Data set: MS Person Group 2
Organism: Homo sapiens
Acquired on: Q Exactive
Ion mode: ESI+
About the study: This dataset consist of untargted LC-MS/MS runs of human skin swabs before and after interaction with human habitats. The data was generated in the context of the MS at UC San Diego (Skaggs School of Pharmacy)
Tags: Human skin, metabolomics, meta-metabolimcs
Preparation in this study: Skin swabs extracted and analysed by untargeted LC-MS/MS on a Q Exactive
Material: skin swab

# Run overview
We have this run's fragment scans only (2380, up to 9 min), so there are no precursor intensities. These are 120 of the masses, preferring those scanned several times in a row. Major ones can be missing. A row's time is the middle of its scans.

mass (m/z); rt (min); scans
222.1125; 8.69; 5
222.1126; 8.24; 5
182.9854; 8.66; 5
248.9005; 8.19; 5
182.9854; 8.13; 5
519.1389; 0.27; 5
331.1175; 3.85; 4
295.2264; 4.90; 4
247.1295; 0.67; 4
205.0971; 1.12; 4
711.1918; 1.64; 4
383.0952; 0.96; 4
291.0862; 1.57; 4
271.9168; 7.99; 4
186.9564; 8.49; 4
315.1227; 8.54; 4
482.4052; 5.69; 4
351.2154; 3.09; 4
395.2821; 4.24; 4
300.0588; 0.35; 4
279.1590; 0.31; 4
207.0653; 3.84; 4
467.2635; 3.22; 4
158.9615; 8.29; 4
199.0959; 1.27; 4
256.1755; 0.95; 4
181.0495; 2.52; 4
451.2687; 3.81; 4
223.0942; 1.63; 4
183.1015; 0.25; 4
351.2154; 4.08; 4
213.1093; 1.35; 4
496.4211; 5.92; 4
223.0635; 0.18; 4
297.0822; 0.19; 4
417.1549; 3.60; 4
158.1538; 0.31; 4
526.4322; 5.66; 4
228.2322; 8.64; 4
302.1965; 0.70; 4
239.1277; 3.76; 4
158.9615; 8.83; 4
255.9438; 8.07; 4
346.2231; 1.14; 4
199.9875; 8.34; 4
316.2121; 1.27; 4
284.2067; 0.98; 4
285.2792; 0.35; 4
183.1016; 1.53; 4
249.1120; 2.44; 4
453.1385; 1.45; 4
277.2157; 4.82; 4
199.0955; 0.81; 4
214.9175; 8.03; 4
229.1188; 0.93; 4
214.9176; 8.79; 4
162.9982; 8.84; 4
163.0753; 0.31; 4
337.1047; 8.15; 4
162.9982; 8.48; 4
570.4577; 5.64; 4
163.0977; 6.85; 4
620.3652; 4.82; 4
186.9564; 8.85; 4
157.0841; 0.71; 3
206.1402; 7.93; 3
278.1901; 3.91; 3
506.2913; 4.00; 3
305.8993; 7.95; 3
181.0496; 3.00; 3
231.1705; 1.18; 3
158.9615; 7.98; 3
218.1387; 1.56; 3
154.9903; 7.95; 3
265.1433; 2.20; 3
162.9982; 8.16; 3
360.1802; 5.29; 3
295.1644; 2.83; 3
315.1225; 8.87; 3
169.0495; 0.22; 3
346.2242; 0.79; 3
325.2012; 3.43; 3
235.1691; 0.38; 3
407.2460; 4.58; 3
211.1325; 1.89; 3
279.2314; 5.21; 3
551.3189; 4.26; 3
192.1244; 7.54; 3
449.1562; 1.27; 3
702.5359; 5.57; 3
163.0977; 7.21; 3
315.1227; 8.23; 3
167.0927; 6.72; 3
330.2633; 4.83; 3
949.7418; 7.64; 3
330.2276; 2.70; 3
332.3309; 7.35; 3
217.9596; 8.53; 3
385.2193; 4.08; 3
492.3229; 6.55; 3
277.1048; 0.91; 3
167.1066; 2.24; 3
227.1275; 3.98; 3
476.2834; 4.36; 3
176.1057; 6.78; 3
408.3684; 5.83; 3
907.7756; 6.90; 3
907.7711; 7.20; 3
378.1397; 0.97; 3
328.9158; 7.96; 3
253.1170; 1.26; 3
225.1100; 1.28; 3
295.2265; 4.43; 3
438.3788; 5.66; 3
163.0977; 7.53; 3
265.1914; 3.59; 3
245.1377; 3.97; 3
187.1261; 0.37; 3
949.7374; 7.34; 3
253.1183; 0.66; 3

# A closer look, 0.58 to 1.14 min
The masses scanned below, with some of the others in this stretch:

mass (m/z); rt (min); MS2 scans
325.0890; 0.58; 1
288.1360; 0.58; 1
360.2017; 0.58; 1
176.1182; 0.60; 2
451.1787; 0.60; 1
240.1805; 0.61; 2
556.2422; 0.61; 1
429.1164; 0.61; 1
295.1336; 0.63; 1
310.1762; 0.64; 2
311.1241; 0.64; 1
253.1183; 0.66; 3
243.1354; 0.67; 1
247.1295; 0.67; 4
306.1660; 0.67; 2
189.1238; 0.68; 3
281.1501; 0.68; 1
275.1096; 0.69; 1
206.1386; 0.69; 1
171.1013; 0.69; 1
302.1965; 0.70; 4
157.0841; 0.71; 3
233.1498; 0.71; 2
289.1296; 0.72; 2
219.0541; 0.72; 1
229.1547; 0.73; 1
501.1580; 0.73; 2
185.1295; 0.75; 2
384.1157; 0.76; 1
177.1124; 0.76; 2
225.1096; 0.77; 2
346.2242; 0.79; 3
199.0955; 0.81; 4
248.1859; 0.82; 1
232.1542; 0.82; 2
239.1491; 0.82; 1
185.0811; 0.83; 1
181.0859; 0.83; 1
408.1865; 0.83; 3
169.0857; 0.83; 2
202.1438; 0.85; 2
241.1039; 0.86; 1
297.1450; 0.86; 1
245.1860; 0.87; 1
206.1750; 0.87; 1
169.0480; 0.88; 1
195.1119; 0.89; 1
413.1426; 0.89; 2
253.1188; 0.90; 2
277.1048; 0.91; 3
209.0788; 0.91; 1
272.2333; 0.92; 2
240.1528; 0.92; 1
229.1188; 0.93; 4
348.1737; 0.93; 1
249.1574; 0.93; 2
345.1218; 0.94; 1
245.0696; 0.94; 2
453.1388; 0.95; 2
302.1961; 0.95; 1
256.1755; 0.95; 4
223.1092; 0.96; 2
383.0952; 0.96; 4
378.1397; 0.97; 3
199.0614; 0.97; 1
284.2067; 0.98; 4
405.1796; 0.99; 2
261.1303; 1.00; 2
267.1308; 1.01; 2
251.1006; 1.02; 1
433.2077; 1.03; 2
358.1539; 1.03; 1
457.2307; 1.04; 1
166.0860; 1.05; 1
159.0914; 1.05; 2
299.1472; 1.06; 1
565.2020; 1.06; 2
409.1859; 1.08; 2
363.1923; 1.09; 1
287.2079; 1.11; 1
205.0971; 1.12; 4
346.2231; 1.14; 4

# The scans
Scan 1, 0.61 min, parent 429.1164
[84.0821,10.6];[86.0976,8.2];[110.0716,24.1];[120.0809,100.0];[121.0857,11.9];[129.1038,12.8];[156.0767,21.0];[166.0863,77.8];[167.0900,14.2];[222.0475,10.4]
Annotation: Small ions: 156.0767 C6H10N3O2+, 120.0809 C8H10N+. Commonly read as 120.0809 (phenylalanine immonium), though other structures fit.

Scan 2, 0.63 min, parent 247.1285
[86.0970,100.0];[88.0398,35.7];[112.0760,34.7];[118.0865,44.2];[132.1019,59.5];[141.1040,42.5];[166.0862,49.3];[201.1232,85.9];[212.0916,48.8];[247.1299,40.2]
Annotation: Assigned product ions: 201.1232 C9H17N2O3+, 166.0862 C9H12NO2+, 132.1019 C6H14NO2+, 86.0970 C5H12N+. Ion C10H19N2O5+, likely [M+H]+ of C10H18N2O5; structure open. Likely class: Carboxylic acids and derivatives.

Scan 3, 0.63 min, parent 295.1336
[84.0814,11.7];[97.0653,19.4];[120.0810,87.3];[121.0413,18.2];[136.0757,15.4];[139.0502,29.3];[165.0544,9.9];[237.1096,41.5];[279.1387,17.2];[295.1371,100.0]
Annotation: Small ions: 120.0810 C8H10N+, 97.0653 C6H9O+, 84.0814 C5H10N+. Commonly read as 120.0810 (phenylalanine immonium), though other structures fit.

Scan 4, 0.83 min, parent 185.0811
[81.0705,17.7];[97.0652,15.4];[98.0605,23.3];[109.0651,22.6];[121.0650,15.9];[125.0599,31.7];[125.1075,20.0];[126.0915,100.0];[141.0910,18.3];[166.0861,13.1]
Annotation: Fragments: 141.0910 C8H13O2+, 125.0599 C7H9O2+, 109.0651 C7H9O+. Ion formula C9H13O4+; adduct and structure open.

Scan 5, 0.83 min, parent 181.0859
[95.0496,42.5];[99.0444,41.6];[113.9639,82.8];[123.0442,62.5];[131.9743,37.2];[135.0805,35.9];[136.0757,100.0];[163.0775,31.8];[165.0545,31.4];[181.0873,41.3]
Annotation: Fragments: 165.0545 C9H9O3+, 135.0805 C9H11O+, 123.0442 C7H7O2+, 99.0444 C5H7O2+, 95.0496 C6H7O+. Ion formula probably C10H13O3+.

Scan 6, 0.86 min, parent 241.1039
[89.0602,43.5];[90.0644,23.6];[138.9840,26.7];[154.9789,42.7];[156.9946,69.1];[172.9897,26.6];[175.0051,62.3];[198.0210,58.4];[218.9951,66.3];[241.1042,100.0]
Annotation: Small ions: 89.0602 C4H9O2+. Commonly read as 89.0602 (polyethylene glycol unit), though other structures fit.

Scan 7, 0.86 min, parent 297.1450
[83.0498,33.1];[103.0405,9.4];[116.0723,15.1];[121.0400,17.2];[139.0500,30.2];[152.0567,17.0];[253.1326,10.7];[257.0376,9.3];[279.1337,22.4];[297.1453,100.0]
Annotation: Candidate ion formulas, none certain: C14H21N2O5+ 0.51. The first would be C14H20N2O5 as [M+H]+. If C14H21N2O5+: fragment formulas: 139.0500 C6H7N2O2+, 83.0498 C5H7O+.

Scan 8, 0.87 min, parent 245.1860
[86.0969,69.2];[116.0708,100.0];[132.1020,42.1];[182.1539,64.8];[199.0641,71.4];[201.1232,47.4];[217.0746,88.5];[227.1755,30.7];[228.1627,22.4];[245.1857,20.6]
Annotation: Ion C12H25N2O3+, likely [M+H]+ of C12H24N2O3; structure open. Likely class: Carboxylic acids and derivatives.

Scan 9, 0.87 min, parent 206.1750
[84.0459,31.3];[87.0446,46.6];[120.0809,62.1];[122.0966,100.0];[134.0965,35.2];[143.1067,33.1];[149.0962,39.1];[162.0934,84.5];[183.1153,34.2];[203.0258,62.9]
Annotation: Ion formula probably C10H24NO3+. This scan alone may not settle the call. Some main peaks are unassigned, so the spectrum may be mixed.

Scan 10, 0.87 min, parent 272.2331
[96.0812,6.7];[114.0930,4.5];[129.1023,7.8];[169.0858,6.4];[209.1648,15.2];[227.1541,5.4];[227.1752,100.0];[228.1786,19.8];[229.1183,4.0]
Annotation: Candidate ion formulas, none certain: C14H30N3O2+ 0.18. Losses from the precursor: C2H7N to 227.1752. Small ions: 129.1023 C6H13N2O+, 96.0812 C6H10N+.

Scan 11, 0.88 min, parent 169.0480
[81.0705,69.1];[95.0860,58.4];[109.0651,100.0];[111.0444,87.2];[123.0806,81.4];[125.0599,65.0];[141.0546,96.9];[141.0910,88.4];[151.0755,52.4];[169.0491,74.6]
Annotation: Small ions: 141.0546 C7H9O3+, 125.0599 C7H9O2+, 111.0444 C6H7O2+, 109.0651 C7H9O+.

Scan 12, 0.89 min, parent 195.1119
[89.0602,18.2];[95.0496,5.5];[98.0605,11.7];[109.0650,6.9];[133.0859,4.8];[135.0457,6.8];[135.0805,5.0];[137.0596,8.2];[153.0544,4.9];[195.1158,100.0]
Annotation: The ion at 98.0605 would be the monomer if this is a proton-bound dimer. Candidate ion formulas, none certain: C10H15N2O2+ 0.30. Small ions: 135.0805 C9H11O+, 109.0650 C7H9O+, 98.0605 C5H8NO+, 95.0496 C6H7O+, 89.0602 C4H9O2+. Commonly read as 89.0602 (polyethylene glycol unit), though other structures fit.

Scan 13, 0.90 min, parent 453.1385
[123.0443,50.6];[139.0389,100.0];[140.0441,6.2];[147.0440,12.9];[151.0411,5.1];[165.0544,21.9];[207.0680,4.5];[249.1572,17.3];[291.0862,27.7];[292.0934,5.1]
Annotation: Fragments: 291.0862 C15H15O6+, 165.0544 C9H9O3+, 139.0389 C7H7O3+, 123.0443 C7H7O2+. Ion C21H25O11+, likely [M+H]+ of C21H24O11; structure open.
Candidates for C21H24O11 [M+H]+, with the chance of each: Catechin 7-O-glucopyranoside, OCC1OC(Oc2cc(O)c3c(c2)OC(c2ccc(O)c(O)c2)C(O)C3)C(O)C(O)C1O: 50%; Catechin-5-O-glucoside, OCC1OC(Oc2cc(O)cc3c2CC(O)C(c2ccc(O)c(O)c2)O3)C(O)C(O)C1O: 17%; Catechin 4'-O-glucopyranoside, OCC1OC(Oc2ccc(C3Oc4cc(O)cc(O)c4CC3O)cc2O)C(O)C(O)C1O: 7%; Catechin 3'-glucoside, OCC1OC(Oc2cc(C3Oc4cc(O)cc(O)c4CC3O)ccc2O)C(O)C(O)C1O: 5%; something else: 21%

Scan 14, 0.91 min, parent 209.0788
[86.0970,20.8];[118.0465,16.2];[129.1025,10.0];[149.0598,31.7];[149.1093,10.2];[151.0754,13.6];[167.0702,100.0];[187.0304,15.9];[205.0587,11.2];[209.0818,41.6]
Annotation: Small ions: 129.1025 C6H13N2O+.

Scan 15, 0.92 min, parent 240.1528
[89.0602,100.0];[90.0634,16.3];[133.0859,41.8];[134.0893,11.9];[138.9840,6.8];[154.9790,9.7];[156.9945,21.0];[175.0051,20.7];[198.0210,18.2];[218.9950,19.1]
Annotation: Ion C10H23O6+, likely [M+H]+ of C10H22O6; structure open. The selected precursor is its M+1 isotope peak.

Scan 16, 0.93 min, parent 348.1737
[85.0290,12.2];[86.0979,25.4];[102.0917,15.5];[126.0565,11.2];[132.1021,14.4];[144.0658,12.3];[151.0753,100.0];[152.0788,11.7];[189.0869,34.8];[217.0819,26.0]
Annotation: Small ions: 144.0658 C6H10NO3+, 132.1021 C6H14NO2+, 102.0917 C5H12NO+, 85.0290 C4H5O2+.

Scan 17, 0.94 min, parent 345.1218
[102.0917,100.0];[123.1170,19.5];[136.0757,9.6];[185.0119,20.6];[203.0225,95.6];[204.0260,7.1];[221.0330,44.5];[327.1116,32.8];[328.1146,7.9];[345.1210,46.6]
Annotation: Candidate ion formulas, none certain: C14H22N2O6P+ 0.14. Losses from the precursor: H2O to 327.1116. Small ions: 136.0757 C8H10NO+, 123.1170 C9H15+, 102.0917 C5H12NO+.

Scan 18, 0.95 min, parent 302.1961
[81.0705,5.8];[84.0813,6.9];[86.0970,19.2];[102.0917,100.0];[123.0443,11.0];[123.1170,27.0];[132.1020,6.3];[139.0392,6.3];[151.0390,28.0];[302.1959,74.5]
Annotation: Peaks explained: 151.0390 C8H7O3+, 123.1170 C9H15+, 102.0917 C5H12NO+, 86.0970 C5H12N+. [M+H]+ of C15H27NO5, probably CC1(C)CC(OC(=O)CCC(=O)O)CC(C)(C)N1CCO.
Candidates for C15H27NO5 [M+H]+, with the chance of each: CC1(C)CC(OC(=O)CCC(=O)O)CC(C)(C)N1CCO: 70%; something else: 30%

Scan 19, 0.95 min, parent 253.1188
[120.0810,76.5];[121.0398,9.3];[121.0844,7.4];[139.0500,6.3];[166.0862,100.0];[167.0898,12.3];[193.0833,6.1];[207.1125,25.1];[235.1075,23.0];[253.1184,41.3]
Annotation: Fragments: 207.1125 C11H15N2O2+, 166.0862 C9H12NO2+, 120.0810 C8H10N+. Ion C12H17N2O4+, likely [M+H]+ of C12H16N2O4; structure open.

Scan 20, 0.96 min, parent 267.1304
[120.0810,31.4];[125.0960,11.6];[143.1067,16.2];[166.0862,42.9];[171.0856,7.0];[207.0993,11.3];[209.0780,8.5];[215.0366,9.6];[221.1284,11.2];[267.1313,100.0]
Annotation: Small ions: 143.1067 C8H15O2+.

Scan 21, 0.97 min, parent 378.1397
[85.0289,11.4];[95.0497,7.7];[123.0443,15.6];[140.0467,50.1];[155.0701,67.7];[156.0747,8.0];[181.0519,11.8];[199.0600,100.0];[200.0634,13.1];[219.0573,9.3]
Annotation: Fragment formulas: 199.0600 C9H11O5+, 155.0701 C8H11O3+, 123.0443 C7H7O2+, 85.0289 C4H5O2+. Glucosyringic acid, COc1cc(C(=O)O)cc(OC)c1OC1OC(CO)C(O)C(O)C1O or a close isomer (C15H20O10, [M+NH4]+). Likely class: Tannins.
Candidates for C15H20O10 [M+NH4]+, with the chance of each: Glucosyringic acid, COc1cc(C(=O)O)cc(OC)c1OC1OC(CO)C(O)C(O)C1O: 40%; Benzoic acid + 1O, 2MeO, O-Hex, COc1cc(C(=O)OC2OC(CO)C(O)C(O)C2O)cc(OC)c1O: 12%; something else: 48%

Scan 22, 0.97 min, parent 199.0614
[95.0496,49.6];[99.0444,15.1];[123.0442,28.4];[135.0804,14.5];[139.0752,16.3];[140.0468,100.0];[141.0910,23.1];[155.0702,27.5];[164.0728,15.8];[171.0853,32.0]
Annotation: Small ions: 123.0442 C7H7O2+, 99.0444 C5H7O2+, 95.0496 C6H7O+.

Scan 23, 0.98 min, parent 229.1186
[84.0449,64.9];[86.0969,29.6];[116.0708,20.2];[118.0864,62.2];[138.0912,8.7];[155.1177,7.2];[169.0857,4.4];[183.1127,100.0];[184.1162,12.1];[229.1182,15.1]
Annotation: Neutral losses: CH2O2 (formic acid (or H2O + CO)) to 183.1127. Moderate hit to Pyroglutamylvaline, CC(C)C(NC(=O)C1CCC(=O)N1)C(=O)O; C10H16N2O4 as [M+H]+. The formula is firmer than the structure.

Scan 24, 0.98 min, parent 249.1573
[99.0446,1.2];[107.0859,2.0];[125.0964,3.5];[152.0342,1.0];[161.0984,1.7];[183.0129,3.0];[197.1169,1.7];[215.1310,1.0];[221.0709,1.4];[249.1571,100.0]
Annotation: Ion formula C12H22N2NaO2+; adduct and structure open. This scan alone may not settle the call.

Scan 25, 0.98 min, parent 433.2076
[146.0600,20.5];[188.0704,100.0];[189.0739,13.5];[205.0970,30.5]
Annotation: Peaks explained: 205.0970 C11H13N2O2+, 188.0704 C11H10NO2+. Ion C21H29N4O6+, likely [M+H]+ of C21H28N4O6; structure open.

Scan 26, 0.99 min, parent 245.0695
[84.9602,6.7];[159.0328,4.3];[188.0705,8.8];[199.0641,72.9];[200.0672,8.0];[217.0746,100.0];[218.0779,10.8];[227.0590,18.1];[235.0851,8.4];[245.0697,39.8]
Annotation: Reads as metal adduct ion.

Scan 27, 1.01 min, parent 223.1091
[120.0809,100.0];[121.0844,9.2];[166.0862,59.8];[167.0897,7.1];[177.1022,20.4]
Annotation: Assigned product ions: 177.1022 C10H13N2O+, 166.0862 C9H12NO2+, 120.0809 C8H10N+. [M+H]+ of C11H14N2O3; a weak lead is Glycyl-phenylalanine, NCC(=O)NC(Cc1ccccc1)C(=O)O or something close to it.
Candidates for C11H14N2O3 [M+H]+, with the chance of each: Glycyl-phenylalanine, NCC(=O)NC(Cc1ccccc1)C(=O)O: 11%; something else: 89%

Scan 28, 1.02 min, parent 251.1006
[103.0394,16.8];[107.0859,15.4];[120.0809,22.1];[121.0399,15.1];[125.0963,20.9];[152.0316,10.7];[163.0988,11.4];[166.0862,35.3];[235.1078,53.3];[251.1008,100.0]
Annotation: Ion formula probably C10H16N2NaO4+. This scan alone may not settle the call.
Candidates for C10H16N2O4 [M+Na]+, with the chance of each: 3-(3,6-dioxo-5-propan-2-ylpiperazin-2-yl)propanoic acid, CC(C)C1NC(=O)C(CCC(=O)O)NC1=O: 23%; something else: 77%

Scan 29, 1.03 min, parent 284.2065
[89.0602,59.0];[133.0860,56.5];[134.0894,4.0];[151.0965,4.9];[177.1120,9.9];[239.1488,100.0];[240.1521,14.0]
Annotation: Assigned product ions: 239.1488 C10H23O6+, 89.0602 C4H9O2+. [M+NH4]+ of C12H26O6; best candidate, uncertain: 3,6,9,12,15-Pentaoxaheptadecan-1-ol, CCOCCOCCOCCOCCOCCO.
Candidates for C12H26O6 [M+NH4]+, with the chance of each: 3,6,9,12,15-Pentaoxaheptadecan-1-ol, CCOCCOCCOCCOCCOCCO: 54%; something else: 46%

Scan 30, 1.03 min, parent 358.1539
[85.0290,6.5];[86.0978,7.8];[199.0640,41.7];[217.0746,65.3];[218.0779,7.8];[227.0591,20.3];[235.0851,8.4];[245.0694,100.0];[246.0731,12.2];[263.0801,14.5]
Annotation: Small ions: 85.0290 C4H5O2+.

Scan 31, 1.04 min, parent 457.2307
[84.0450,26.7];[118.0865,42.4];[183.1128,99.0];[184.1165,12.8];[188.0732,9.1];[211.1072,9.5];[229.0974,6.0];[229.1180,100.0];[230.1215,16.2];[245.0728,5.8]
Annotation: Assigned product ions: 229.1180 C10H17N2O4+, 229.0974 C13H13N2O2+, 211.1072 C10H15N2O3+, 183.1128 C9H15N2O2+, 118.0865 C5H12NO2+, 84.0450 C4H6NO+. Ion formula probably C20H33N4O8+.

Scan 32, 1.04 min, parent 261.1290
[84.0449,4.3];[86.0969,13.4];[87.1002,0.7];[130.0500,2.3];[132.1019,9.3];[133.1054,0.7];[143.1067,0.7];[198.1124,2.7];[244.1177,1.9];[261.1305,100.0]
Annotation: Small ions: 86.0969 C5H12N+, 84.0449 C4H6NO+. Commonly read as 86.0969 (leucine or isoleucine immonium), 84.0449 (glutamate or glutamine fragment), though other structures fit.

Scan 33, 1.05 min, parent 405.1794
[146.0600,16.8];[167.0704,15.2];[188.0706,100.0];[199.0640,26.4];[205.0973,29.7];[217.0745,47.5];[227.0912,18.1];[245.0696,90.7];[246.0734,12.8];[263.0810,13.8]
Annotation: Candidate ion formulas, none certain: C16H29N4O6S+ 0.17.

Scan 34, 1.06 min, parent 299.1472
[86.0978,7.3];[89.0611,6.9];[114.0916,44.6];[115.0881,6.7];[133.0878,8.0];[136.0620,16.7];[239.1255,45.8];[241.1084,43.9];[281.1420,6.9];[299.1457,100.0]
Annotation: Losses from the precursor: C2H4O2 to 239.1255. Small ions: 136.0620 C5H6N5+, 114.0916 C6H12NO+. Commonly read as 136.0620 (protonated adenine), though other structures fit.

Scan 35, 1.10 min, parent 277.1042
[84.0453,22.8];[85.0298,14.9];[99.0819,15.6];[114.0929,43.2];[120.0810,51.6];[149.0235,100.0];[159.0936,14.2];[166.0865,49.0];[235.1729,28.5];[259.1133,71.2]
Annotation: Small ions: 120.0810 C8H10N+. Commonly read as 120.0810 (phenylalanine immonium), though other structures fit.

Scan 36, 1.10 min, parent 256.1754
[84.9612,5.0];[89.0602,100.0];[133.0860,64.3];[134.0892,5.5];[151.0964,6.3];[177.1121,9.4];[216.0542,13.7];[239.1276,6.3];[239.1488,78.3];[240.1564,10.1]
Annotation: Peaks explained: 239.1488 C10H23O6+, 89.0602 C4H9O2+. [M+NH4]+ of C10H22O6; best candidate, uncertain: pentaethylene glycol, OCCOCCOCCOCCOCCO.
Candidates for C10H22O6 [M+NH4]+, with the chance of each: pentaethylene glycol, OCCOCCOCCOCCOCCO: 52%; something else: 48%

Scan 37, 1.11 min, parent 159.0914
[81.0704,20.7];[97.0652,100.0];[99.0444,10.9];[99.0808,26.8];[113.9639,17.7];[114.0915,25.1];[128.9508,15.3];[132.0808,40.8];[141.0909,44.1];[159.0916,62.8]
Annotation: Ion formula C10H11N2+; adduct and structure open. This scan alone may not settle the call. Some main peaks are unassigned, so the spectrum may be mixed.

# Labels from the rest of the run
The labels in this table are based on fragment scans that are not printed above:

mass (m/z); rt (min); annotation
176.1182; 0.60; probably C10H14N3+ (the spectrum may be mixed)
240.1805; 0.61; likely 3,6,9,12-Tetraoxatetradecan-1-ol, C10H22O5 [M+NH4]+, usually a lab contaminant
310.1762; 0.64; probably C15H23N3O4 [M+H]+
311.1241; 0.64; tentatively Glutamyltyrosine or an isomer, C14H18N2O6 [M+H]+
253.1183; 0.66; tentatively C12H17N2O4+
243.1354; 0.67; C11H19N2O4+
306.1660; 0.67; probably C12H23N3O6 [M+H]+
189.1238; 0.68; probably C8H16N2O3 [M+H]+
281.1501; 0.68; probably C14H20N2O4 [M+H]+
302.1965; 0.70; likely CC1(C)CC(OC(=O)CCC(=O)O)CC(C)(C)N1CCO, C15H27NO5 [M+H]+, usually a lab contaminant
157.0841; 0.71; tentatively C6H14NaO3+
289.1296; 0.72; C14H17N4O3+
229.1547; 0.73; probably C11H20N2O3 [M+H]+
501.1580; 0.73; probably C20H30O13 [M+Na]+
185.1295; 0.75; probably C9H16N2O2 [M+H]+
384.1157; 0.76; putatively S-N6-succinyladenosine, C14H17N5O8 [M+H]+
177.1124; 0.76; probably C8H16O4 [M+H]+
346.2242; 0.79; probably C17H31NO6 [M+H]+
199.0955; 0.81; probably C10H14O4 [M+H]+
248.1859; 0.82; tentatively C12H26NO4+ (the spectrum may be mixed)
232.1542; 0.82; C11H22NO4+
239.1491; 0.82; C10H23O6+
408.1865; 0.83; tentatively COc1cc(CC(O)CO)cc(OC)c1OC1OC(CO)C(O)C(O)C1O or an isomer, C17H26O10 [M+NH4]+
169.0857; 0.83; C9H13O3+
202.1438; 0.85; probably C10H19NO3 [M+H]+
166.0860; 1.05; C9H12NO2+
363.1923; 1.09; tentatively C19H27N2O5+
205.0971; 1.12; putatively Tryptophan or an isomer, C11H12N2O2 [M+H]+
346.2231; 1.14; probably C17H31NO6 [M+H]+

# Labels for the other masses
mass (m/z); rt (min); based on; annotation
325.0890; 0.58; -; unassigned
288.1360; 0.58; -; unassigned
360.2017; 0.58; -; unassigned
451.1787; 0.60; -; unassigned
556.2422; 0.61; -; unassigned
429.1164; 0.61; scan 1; unassigned
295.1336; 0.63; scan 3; unassigned
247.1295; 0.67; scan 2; probably C10H18N2O5 [M+H]+
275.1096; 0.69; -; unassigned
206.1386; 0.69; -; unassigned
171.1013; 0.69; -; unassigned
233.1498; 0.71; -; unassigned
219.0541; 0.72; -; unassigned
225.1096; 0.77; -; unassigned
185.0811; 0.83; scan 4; C9H13O4+
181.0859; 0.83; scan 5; tentatively C10H13O3+
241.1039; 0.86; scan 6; unassigned
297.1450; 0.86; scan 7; unassigned
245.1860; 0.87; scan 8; probably C12H24N2O3 [M+H]+
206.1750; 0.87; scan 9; tentatively C10H24NO3+ (the spectrum may be mixed)
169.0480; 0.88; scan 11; unassigned
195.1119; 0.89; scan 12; unassigned
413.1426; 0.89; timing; probably [M+Na]+ of the molecule that gives 408.1865 (tentatively COc1cc(CC(O)CO)cc(OC)c1OC1OC(CO)C(O)C(O)C1O or an isomer)
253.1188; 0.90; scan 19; probably C12H16N2O4 [M+H]+
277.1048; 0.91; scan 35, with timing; probably [M+K]+ of the molecule that gives 256.1755 (tentatively pentaethylene glycol), usually a lab contaminant
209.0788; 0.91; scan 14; unassigned
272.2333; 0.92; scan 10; unassigned
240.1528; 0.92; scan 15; perhaps an isotope peak of C10H23O6+
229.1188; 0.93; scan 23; tentatively Pyroglutamylvaline or an isomer, C10H16N2O4 [M+H]+
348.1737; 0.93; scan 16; unassigned
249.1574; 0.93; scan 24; probably C12H22N2NaO2+
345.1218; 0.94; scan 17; unassigned
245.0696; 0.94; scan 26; probably a metal adduct ion
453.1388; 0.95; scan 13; probably C21H24O11 [M+H]+
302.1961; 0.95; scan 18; likely CC1(C)CC(OC(=O)CCC(=O)O)CC(C)(C)N1CCO, C15H27NO5 [M+H]+, usually a lab contaminant
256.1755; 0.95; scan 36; tentatively pentaethylene glycol, C10H22O6 [M+NH4]+, usually a lab contaminant
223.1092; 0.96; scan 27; tentatively Glycyl-phenylalanine or an isomer, C11H14N2O3 [M+H]+
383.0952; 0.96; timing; probably [M+Na]+ of the molecule that gives 378.1397 (Glucosyringic acid or an isomer)
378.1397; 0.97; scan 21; Glucosyringic acid or an isomer, C15H20O10 [M+NH4]+
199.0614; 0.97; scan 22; unassigned
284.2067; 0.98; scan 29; tentatively 3,6,9,12,15-Pentaoxaheptadecan-1-ol, C12H26O6 [M+NH4]+, usually a lab contaminant
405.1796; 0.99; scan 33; unassigned
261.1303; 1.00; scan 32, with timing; probably [M+Na]+ of the molecule that gives 256.1755 (tentatively pentaethylene glycol), usually a lab contaminant
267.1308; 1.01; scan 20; unassigned
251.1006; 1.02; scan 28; tentatively C10H16N2NaO4+
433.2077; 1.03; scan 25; probably C21H28N4O6 [M+H]+
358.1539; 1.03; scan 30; unassigned
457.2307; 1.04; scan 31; tentatively C20H33N4O8+
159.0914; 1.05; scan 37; probably C10H11N2+ (the spectrum may be mixed)
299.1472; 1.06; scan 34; unassigned
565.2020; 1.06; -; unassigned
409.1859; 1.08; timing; probably [2M+H]+ of the molecule that gives 205.0971 (putatively Tryptophan or an isomer)
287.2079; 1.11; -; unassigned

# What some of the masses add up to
- At 0.83 min, 2 masses probably come from one molecule, tentatively COc1cc(CC(O)CO)cc(OC)c1OC1OC(CO)C(O)C(O)C1O or an isomer (C17H26O10): 408.1865 [M+NH4]+ and 413.1426 [M+Na]+.
- At 0.95 min, 3 masses probably come from one molecule, tentatively pentaethylene glycol (C10H22O6), usually a lab contaminant: 256.1755 [M+NH4]+, 261.1303 [M+Na]+ and 277.1048 [M+K]+.
- At 0.97 min, 2 masses probably come from one molecule, Glucosyringic acid or an isomer (C15H20O10): 378.1397 [M+NH4]+ and 383.0952 [M+Na]+.
- At 1.12 min, 2 masses probably come from one molecule, putatively Tryptophan or an isomer (C11H12N2O2): 205.0971 [M+H]+ and 409.1859 [2M+H]+.